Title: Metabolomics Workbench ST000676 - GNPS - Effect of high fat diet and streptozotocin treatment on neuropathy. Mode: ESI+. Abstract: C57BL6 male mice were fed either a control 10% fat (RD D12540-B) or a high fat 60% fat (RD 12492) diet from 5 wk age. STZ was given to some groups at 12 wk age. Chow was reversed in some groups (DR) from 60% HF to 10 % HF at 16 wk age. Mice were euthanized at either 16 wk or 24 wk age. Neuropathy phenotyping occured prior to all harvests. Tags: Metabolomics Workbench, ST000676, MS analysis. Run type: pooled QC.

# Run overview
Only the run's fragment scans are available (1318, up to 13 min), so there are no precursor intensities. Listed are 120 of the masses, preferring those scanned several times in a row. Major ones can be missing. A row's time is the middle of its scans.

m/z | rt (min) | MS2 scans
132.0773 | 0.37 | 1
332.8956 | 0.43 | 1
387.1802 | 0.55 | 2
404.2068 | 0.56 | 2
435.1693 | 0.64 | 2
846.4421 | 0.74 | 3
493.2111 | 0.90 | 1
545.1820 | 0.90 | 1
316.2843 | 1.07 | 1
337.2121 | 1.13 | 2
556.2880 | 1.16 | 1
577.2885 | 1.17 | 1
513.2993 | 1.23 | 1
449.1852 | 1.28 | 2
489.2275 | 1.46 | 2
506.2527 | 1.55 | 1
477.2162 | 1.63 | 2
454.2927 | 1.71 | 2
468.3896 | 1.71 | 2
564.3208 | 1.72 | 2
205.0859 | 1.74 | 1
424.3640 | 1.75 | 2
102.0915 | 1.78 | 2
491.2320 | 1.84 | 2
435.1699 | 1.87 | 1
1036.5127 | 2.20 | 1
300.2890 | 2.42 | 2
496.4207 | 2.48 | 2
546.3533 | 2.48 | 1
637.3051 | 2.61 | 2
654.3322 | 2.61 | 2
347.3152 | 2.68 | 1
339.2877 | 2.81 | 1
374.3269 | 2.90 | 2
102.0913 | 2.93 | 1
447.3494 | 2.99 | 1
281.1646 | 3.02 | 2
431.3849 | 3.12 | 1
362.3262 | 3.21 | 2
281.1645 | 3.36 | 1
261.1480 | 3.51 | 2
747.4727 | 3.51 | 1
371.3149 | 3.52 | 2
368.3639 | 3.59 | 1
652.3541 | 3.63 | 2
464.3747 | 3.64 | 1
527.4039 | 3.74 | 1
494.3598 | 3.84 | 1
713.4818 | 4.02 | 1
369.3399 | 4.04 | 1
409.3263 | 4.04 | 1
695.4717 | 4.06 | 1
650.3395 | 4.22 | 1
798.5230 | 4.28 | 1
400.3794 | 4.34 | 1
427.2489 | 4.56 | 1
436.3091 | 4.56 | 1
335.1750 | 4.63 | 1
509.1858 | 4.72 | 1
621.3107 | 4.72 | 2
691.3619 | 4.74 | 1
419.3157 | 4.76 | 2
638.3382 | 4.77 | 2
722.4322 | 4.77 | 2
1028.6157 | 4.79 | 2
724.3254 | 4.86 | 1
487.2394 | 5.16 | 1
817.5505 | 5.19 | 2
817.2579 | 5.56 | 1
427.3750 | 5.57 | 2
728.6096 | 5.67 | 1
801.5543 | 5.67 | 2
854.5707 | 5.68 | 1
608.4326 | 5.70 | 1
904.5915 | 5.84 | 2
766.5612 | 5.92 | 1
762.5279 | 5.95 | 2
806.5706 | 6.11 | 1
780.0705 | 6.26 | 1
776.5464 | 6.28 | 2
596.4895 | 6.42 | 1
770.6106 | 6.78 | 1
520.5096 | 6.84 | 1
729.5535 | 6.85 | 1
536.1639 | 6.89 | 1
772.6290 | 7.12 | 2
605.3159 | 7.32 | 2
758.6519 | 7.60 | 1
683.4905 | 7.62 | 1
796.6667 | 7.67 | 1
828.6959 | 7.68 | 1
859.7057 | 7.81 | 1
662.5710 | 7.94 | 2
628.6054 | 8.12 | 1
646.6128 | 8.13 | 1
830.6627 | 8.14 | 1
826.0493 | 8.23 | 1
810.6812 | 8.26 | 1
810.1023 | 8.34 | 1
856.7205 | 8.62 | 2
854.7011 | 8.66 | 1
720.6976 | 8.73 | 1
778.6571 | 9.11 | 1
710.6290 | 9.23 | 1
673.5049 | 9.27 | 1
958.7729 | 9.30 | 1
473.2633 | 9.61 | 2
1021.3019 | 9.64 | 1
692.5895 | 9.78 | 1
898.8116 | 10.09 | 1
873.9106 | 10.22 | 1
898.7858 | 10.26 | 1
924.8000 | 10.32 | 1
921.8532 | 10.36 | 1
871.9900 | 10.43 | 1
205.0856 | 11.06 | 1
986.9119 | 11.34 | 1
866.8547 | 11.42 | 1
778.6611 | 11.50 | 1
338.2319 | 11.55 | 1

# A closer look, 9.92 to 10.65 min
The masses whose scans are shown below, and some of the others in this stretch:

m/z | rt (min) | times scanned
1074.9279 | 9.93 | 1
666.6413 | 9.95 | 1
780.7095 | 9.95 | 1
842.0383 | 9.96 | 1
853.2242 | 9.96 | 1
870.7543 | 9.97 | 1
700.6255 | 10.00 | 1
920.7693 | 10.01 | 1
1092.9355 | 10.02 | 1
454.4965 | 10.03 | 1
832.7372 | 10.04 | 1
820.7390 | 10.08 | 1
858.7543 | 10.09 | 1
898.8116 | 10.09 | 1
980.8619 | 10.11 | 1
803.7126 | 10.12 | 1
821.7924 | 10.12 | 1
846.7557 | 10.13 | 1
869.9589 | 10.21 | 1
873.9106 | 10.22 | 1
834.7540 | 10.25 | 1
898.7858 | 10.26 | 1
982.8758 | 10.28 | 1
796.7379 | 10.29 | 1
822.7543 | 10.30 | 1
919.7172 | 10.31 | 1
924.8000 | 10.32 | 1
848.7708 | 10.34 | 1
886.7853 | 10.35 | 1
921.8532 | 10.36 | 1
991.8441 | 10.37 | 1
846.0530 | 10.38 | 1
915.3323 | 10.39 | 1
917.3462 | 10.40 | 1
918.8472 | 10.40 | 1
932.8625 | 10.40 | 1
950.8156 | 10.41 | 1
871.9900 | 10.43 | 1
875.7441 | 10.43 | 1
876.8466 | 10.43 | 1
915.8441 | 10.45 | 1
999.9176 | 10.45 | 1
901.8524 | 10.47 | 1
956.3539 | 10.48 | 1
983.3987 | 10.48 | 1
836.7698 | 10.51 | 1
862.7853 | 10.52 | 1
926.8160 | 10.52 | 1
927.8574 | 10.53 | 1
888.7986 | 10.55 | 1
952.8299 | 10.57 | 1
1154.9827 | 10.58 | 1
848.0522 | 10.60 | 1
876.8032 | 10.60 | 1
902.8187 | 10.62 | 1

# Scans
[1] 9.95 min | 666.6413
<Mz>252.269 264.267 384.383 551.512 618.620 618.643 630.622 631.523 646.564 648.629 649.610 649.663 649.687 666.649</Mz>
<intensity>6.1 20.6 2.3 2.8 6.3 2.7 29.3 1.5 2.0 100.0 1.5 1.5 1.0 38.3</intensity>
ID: Ion formula C42H84NO4+; adduct and structure open.
Peak formulas, by exact mass: 648.629 = C42H82NO3+ (H2O lost); 618.620 = C41H80NO2+ (CH4O2 lost); 264.267 = C18H34N+; 252.269 = C17H34N+

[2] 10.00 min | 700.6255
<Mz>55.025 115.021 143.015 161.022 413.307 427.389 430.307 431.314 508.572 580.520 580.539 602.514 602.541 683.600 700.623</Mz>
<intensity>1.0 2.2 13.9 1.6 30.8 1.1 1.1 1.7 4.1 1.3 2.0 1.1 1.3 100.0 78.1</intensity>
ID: Tentatively octadecyl 3-(3-octadecoxy-3-oxopropyl)sulfanylpropanoate, CCCCCCCCCCCCCCCCCCOC(=O)CCSCCC(=O)OCCCCCCCCCCCCCCCCCC or a related isomer (C42H82O4S, [M+NH4]+).
Peak formulas, by exact mass: 700.623 = C42H86NO4S+ (precursor); 683.600 = C42H83O4S+ (NH3 lost); 143.015 = C6H7O2S+

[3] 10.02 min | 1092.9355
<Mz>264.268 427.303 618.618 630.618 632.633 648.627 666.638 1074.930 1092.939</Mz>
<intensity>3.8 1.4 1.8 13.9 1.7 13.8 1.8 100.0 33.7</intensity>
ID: Ion C66H126NO10+, likely [M+H]+ of C66H125NO10; structure open. Class: Sphingolipids.
Peak formulas, by exact mass: 1092.939 = C66H126NO10+ (precursor); 1074.930 = C66H124NO9+ (H2O lost); 648.627 = C42H82NO3+; 630.618 = C42H80NO2+
Possible structures for C66H125NO10 [M+H]+ (probability): CCCCCCC=CCCCCCCCCCC(=O)OC1C(OCC(NC(=O)C(O)CCCCCCCCCCCCCCCCCCCCCC)C(O)C=CCCCCCCCCCCCCC)OC(CO)C(O)C1O: 0.15; other: 0.85

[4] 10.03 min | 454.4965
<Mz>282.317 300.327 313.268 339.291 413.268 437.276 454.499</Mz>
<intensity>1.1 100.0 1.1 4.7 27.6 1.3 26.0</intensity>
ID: Best ion formula, uncertain: C30H64NO+. This scan alone may not settle the call.
Peak formulas, by exact mass: 454.499 = C30H64NO+ (precursor); 300.327 = C19H42NO+ (C11H22 lost)

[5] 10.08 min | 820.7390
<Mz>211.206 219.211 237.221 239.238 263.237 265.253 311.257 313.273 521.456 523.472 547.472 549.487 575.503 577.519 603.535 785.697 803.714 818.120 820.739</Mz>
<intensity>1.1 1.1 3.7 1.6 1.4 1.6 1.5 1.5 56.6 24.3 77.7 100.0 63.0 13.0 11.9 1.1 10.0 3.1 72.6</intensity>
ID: [M+NH4]+ of TG 48:2, C51H94O6 (rule-based lipid annotation).
Peak formulas, by exact mass: 820.739 = C51H98NO6+ (precursor); 803.714 = C51H95O6+ (NH3 lost); 603.535 = C39H71O4+; 577.519 = C37H69O4+; 575.503 = C37H67O4+; 549.487 = C35H65O4+; 547.472 = C35H63O4+; 523.472 = C33H63O4+; 521.456 = C33H61O4+

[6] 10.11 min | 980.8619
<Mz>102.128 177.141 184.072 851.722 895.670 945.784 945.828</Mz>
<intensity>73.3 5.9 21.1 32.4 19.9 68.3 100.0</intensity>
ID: Best ion formula, uncertain: C63H114NO6+.
Peak formulas, by exact mass: 945.828 = C63H109O5+ (H2O + NH3 lost); 102.128 = C6H16N+

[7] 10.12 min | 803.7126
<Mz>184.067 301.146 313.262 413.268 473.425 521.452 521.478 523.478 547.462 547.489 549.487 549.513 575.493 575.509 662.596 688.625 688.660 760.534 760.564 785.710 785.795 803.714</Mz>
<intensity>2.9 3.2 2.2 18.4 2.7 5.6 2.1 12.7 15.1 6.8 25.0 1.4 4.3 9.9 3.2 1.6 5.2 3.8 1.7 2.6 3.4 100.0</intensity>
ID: Comes out with scan 5, and the two masses fit one molecule, C51H94O6, as [M+NH4]+ there and [M+H]+ here. The ion is then C51H95O6+.

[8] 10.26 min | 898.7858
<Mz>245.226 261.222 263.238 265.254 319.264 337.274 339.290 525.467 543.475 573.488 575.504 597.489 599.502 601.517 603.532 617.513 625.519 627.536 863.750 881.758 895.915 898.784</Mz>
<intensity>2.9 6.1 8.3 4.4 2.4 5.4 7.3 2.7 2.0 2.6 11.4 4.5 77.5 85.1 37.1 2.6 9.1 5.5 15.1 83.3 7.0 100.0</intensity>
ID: triacylglycerol; TG 54:5; C57H100O6; [M+NH4]+. Sum composition; the individual chains are not resolved.
Peak formulas, by exact mass: 898.784 = C57H104NO6+ (precursor); 881.758 = C57H101O6+ (NH3 lost); 863.750 = C57H99O5+ (H2O + NH3 lost); 627.536 = C41H71O4+; 625.519 = C41H69O4+; 603.532 = C39H71O4+; 601.517 = C39H69O4+; 599.502 = C39H67O4+; 597.489 = C39H65O4+; 575.504 = C37H67O4+; 339.290 = C21H39O3+; 337.274 = C21H37O3+; 263.238 = C18H31O+; 261.222 = C18H29O+

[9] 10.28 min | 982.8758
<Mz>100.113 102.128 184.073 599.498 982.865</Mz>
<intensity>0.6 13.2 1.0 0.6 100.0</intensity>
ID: Best ion formula, uncertain: C63H116NO6+. This scan alone may not settle the call.
Peak formulas, by exact mass: 599.498 = C39H67O4+

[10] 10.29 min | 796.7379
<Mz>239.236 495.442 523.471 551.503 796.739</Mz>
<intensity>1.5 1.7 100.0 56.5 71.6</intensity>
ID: Ion C49H98NO6+, likely [M+NH4]+ of C49H94O6; structure open. Class: Glycerolipids.
Peak formulas, by exact mass: 796.739 = C49H98NO6+ (precursor); 551.503 = C35H67O4+; 523.471 = C33H63O4+

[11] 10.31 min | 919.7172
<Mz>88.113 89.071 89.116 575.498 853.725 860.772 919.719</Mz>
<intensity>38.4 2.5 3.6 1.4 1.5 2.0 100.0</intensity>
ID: Appears at about the same time as scan 8, and together they fit one molecule, C57H100O6, as [M+NH4]+ there and [M+K]+ here. That would make the ion C57H100KO6+.

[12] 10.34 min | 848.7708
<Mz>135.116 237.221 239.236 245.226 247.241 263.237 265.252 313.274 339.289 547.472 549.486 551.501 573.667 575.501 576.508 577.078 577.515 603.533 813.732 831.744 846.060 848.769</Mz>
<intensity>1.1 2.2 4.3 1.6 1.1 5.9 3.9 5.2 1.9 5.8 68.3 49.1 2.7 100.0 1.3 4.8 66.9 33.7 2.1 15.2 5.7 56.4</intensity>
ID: [M+NH4]+ of TG 50:2, C53H98O6 (rule-based lipid annotation).
Peak formulas, by exact mass: 848.769 = C53H102NO6+ (precursor); 831.744 = C53H99O6+ (NH3 lost); 603.533 = C39H71O4+; 577.515 = C37H69O4+; 575.501 = C37H67O4+; 551.501 = C35H67O4+; 549.486 = C35H65O4+; 547.472 = C35H63O4+; 313.274 = C19H37O3+; 263.237 = C18H31O+; 239.236 = C16H31O+

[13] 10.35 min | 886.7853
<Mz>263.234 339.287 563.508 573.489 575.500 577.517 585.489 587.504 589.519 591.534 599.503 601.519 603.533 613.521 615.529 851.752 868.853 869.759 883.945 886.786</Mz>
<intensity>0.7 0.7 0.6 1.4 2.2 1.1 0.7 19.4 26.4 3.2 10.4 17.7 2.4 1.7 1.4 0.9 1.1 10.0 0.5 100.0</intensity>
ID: triacylglycerol; TG 53:4; C56H100O6; [M+NH4]+. Sum composition; the individual chains are not resolved.
Peak formulas, by exact mass: 886.786 = C56H104NO6+ (precursor); 869.759 = C56H101O6+ (NH3 lost); 613.521 = C40H69O4+; 603.533 = C39H71O4+; 601.519 = C39H69O4+; 599.503 = C39H67O4+; 591.534 = C38H71O4+; 589.519 = C38H69O4+; 587.504 = C38H67O4+; 577.517 = C37H69O4+; 575.500 = C37H67O4+; 573.489 = C37H65O4+

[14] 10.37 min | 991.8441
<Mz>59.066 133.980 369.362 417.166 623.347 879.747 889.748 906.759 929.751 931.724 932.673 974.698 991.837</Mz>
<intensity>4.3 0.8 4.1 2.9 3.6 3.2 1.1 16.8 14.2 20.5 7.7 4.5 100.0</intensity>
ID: Ion formula C63H111N2O6+; adduct and structure open. This ion alone may not settle the call.

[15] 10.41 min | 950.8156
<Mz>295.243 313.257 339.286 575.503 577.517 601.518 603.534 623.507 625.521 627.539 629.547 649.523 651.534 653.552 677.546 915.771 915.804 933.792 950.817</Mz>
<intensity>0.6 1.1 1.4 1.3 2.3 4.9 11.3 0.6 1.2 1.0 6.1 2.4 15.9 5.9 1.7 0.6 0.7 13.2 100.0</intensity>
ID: [M+NH4]+ of TG 58:7, C61H104O6 (rule-based lipid annotation). Sum composition; the individual chains are not resolved.
Peak formulas, by exact mass: 950.817 = C61H108NO6+ (precursor); 933.792 = C61H105O6+ (NH3 lost); 677.546 = C45H73O4+; 653.552 = C43H73O4+; 651.534 = C43H71O4+; 649.523 = C39H71NO6+•; 629.547 = C41H73O4+; 625.521 = C41H69O4+; 603.534 = C39H71O4+; 601.518 = C39H69O4+; 577.517 = C37H69O4+; 575.503 = C37H67O4+

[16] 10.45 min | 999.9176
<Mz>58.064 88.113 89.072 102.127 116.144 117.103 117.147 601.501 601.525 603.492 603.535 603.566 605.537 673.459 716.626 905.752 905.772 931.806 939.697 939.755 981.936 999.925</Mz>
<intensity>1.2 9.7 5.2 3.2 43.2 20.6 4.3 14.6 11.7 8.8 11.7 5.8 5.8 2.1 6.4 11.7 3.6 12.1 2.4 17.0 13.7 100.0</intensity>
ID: Small ions: 117.103 C5H13N2O+, 116.144 C7H18N+, 102.127 C6H16N+.

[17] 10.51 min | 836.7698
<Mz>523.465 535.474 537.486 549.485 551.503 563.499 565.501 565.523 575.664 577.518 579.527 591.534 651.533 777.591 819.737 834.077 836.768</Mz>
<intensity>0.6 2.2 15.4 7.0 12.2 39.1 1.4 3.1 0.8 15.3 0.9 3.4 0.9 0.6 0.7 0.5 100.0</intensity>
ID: triacylglycerol; TG 49:1; C52H98O6; [M+NH4]+.
Peak formulas, by exact mass: 836.768 = C52H102NO6+ (precursor); 591.534 = C38H71O4+; 577.518 = C37H69O4+; 563.499 = C36H67O4+; 551.503 = C35H67O4+; 549.485 = C35H65O4+; 537.486 = C34H65O4+; 535.474 = C34H63O4+

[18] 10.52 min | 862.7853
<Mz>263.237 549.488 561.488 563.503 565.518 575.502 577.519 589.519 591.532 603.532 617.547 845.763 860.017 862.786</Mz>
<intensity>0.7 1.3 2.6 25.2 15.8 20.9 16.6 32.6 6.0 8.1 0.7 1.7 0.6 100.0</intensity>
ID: Lipid: TG 51:2 (C54H100O6, [M+NH4]+). Sum composition; the individual chains are not resolved.
Peak formulas, by exact mass: 862.786 = C54H104NO6+ (precursor); 845.763 = C54H101O6+ (NH3 lost); 603.532 = C39H71O4+; 591.532 = C38H71O4+; 589.519 = C38H69O4+; 577.519 = C37H69O4+; 575.502 = C37H67O4+; 565.518 = C36H69O4+; 563.503 = C36H67O4+; 561.488 = C36H65O4+

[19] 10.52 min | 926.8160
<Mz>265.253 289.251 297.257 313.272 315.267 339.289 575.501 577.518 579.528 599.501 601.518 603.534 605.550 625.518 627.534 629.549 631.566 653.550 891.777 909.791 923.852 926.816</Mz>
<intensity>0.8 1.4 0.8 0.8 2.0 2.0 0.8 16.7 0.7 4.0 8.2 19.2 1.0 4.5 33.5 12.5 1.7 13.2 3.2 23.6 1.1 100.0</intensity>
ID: [M+NH4]+ of TG 56:5, C59H104O6 (rule-based lipid annotation). Sum composition; the individual chains are not resolved.
Peak formulas, by exact mass: 926.816 = C59H108NO6+ (precursor); 909.791 = C59H105O6+ (NH3 lost); 891.777 = C59H103O5+ (H2O + NH3 lost); 653.550 = C43H73O4+; 631.566 = C41H75O4+; 629.549 = C41H73O4+; 627.534 = C41H71O4+; 625.518 = C41H69O4+; 603.534 = C39H71O4+; 601.518 = C39H69O4+; 599.501 = C39H67O4+; 577.518 = C37H69O4+; 339.289 = C21H39O3+; 315.267 = C22H35O+; 289.251 = C20H33O+

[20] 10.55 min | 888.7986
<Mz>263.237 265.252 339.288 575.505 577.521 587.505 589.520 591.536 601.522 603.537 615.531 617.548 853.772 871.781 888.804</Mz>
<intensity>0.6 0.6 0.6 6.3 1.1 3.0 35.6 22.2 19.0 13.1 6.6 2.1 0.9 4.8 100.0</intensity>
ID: [M+NH4]+ of TG 53:3, C56H102O6 (rule-based lipid annotation).
Peak formulas, by exact mass: 888.804 = C56H106NO6+ (precursor); 617.548 = C40H73O4+; 615.531 = C40H71O4+; 591.536 = C38H71O4+; 589.520 = C38H69O4+; 587.505 = C38H67O4+; 575.505 = C37H67O4+

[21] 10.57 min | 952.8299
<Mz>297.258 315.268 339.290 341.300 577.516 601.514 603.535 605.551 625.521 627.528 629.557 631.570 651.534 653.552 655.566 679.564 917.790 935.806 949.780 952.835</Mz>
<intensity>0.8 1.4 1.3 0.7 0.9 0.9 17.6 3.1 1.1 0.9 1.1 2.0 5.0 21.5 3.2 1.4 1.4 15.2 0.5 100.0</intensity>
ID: [M+NH4]+ of TG 58:6, C61H106O6 (rule-based lipid annotation).
Peak formulas, by exact mass: 952.835 = C61H110NO6+ (precursor); 935.806 = C61H107O6+ (NH3 lost); 917.790 = C61H105O5+ (H2O + NH3 lost); 679.564 = C45H75O4+; 655.566 = C43H75O4+; 653.552 = C43H73O4+; 651.534 = C43H71O4+; 625.521 = C41H69O4+; 605.551 = C39H73O4+; 603.535 = C39H71O4+; 601.514 = C39H69O4+; 577.516 = C37H69O4+; 339.290 = C21H39O3+; 315.268 = C22H35O+

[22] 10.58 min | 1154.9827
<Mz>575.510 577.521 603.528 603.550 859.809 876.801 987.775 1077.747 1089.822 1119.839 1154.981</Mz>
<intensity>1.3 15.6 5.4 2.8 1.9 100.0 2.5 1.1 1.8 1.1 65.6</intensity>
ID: Probably HexCer 64:3;O3, C70H133NO9, as [M+Na]+. This ion alone may not settle the call.

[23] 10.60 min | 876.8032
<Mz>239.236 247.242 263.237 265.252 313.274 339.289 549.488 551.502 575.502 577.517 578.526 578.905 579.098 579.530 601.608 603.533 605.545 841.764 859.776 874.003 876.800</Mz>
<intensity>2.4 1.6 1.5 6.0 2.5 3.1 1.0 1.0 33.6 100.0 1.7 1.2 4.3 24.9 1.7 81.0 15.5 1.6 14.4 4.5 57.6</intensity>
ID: Lipid: TG 52:2 (C55H102O6, [M+NH4]+).
Peak formulas, by exact mass: 876.800 = C55H106NO6+ (precursor); 859.776 = C55H103O6+ (NH3 lost); 605.545 = C39H73O4+; 603.533 = C39H71O4+; 579.530 = C37H71O4+; 577.517 = C37H69O4+; 575.502 = C37H67O4+; 265.252 = C18H33O+

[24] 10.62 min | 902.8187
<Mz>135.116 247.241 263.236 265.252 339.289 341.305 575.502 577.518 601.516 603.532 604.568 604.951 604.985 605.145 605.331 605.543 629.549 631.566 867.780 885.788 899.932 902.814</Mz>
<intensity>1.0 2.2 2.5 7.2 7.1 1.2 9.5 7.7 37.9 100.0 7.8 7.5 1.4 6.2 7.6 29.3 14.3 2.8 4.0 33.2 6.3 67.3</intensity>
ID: Level 3: TG 54:3 | C57H104O6 | [M+NH4]+. Only the total of carbons and double bonds is known.
Peak formulas, by exact mass: 902.814 = C57H108NO6+ (precursor); 885.788 = C57H105O6+ (NH3 lost); 867.780 = C57H103O5+ (H2O + NH3 lost); 629.549 = C41H73O4+; 604.568 = C39H74NO3+; 603.532 = C39H71O4+; 601.516 = C39H69O4+; 577.518 = C37H69O4+; 575.502 = C37H67O4+; 339.289 = C21H39O3+; 265.252 = C18H33O+

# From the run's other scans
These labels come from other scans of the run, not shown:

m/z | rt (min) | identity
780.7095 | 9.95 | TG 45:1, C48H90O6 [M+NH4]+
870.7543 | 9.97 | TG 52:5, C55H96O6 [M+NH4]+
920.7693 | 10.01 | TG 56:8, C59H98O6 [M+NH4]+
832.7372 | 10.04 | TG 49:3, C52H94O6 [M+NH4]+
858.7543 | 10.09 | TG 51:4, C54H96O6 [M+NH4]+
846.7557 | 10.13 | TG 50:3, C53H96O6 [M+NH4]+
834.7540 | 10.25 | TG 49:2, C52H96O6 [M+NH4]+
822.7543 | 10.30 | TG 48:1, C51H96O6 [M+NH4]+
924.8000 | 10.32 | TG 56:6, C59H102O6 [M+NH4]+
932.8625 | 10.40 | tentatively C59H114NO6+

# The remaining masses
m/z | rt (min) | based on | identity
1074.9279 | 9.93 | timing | probably [M+H-H2O]+ of the molecule that gives 1092.9355 (C66H125NO10)
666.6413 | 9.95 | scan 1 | C42H84NO4+
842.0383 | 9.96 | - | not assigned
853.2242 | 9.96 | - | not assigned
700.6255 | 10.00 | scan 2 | tentatively octadecyl 3-(3-octadecoxy-3-oxopropyl)sulfanylpropanoate or an isomer, C42H82O4S [M+NH4]+, usually a lab contaminant
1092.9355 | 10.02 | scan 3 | probably C66H125NO10 [M+H]+
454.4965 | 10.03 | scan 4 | tentatively C30H64NO+
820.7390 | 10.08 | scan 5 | TG 48:2, C51H94O6 [M+NH4]+
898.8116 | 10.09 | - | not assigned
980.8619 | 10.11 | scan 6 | tentatively C63H114NO6+
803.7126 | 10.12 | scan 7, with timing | probably [M+H]+ of the molecule that gives 820.7390 (TG 48:2)
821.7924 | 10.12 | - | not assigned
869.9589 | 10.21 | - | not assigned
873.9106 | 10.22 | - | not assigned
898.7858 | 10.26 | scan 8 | TG 54:5, C57H100O6 [M+NH4]+
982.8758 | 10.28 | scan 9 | tentatively C63H116NO6+
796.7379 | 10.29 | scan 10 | probably C49H94O6 [M+NH4]+
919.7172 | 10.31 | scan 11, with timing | probably [M+K]+ of the molecule that gives 898.7858 (TG 54:5)
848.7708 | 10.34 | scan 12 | TG 50:2, C53H98O6 [M+NH4]+
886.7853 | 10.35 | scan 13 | TG 53:4, C56H100O6 [M+NH4]+
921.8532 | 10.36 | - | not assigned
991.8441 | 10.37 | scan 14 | probably C63H111N2O6+
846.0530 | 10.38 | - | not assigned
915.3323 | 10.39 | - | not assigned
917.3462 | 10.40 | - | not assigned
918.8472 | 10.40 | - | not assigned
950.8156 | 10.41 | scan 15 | TG 58:7, C61H104O6 [M+NH4]+
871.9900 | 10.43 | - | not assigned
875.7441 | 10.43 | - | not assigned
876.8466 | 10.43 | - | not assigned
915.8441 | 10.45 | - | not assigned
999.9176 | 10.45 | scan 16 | not assigned
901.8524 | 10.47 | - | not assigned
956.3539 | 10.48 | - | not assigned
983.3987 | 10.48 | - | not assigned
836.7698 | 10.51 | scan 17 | TG 49:1, C52H98O6 [M+NH4]+
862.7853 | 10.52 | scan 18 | TG 51:2, C54H100O6 [M+NH4]+
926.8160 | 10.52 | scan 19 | TG 56:5, C59H104O6 [M+NH4]+
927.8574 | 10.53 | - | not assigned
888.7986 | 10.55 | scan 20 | TG 53:3, C56H102O6 [M+NH4]+
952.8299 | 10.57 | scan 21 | TG 58:6, C61H106O6 [M+NH4]+
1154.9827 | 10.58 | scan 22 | likely HexCer 64:3;O3, C70H133NO9 [M+Na]+
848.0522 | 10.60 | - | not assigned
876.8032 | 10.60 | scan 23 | TG 52:2, C55H102O6 [M+NH4]+
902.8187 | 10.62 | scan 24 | TG 54:3, C57H104O6 [M+NH4]+

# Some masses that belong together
- At 10.02 min, 2 masses probably come from one molecule, C66H125NO10: 1092.9355 [M+H]+ and 1074.9279 [M+H-H2O]+.
- At 10.08 min, 2 masses probably come from one molecule, TG 48:2 (C51H94O6): 820.7390 [M+NH4]+ and 803.7126 [M+H]+.
- At 10.26 min, 2 masses probably come from one molecule, TG 54:5 (C57H100O6): 898.7858 [M+NH4]+ and 919.7172 [M+K]+.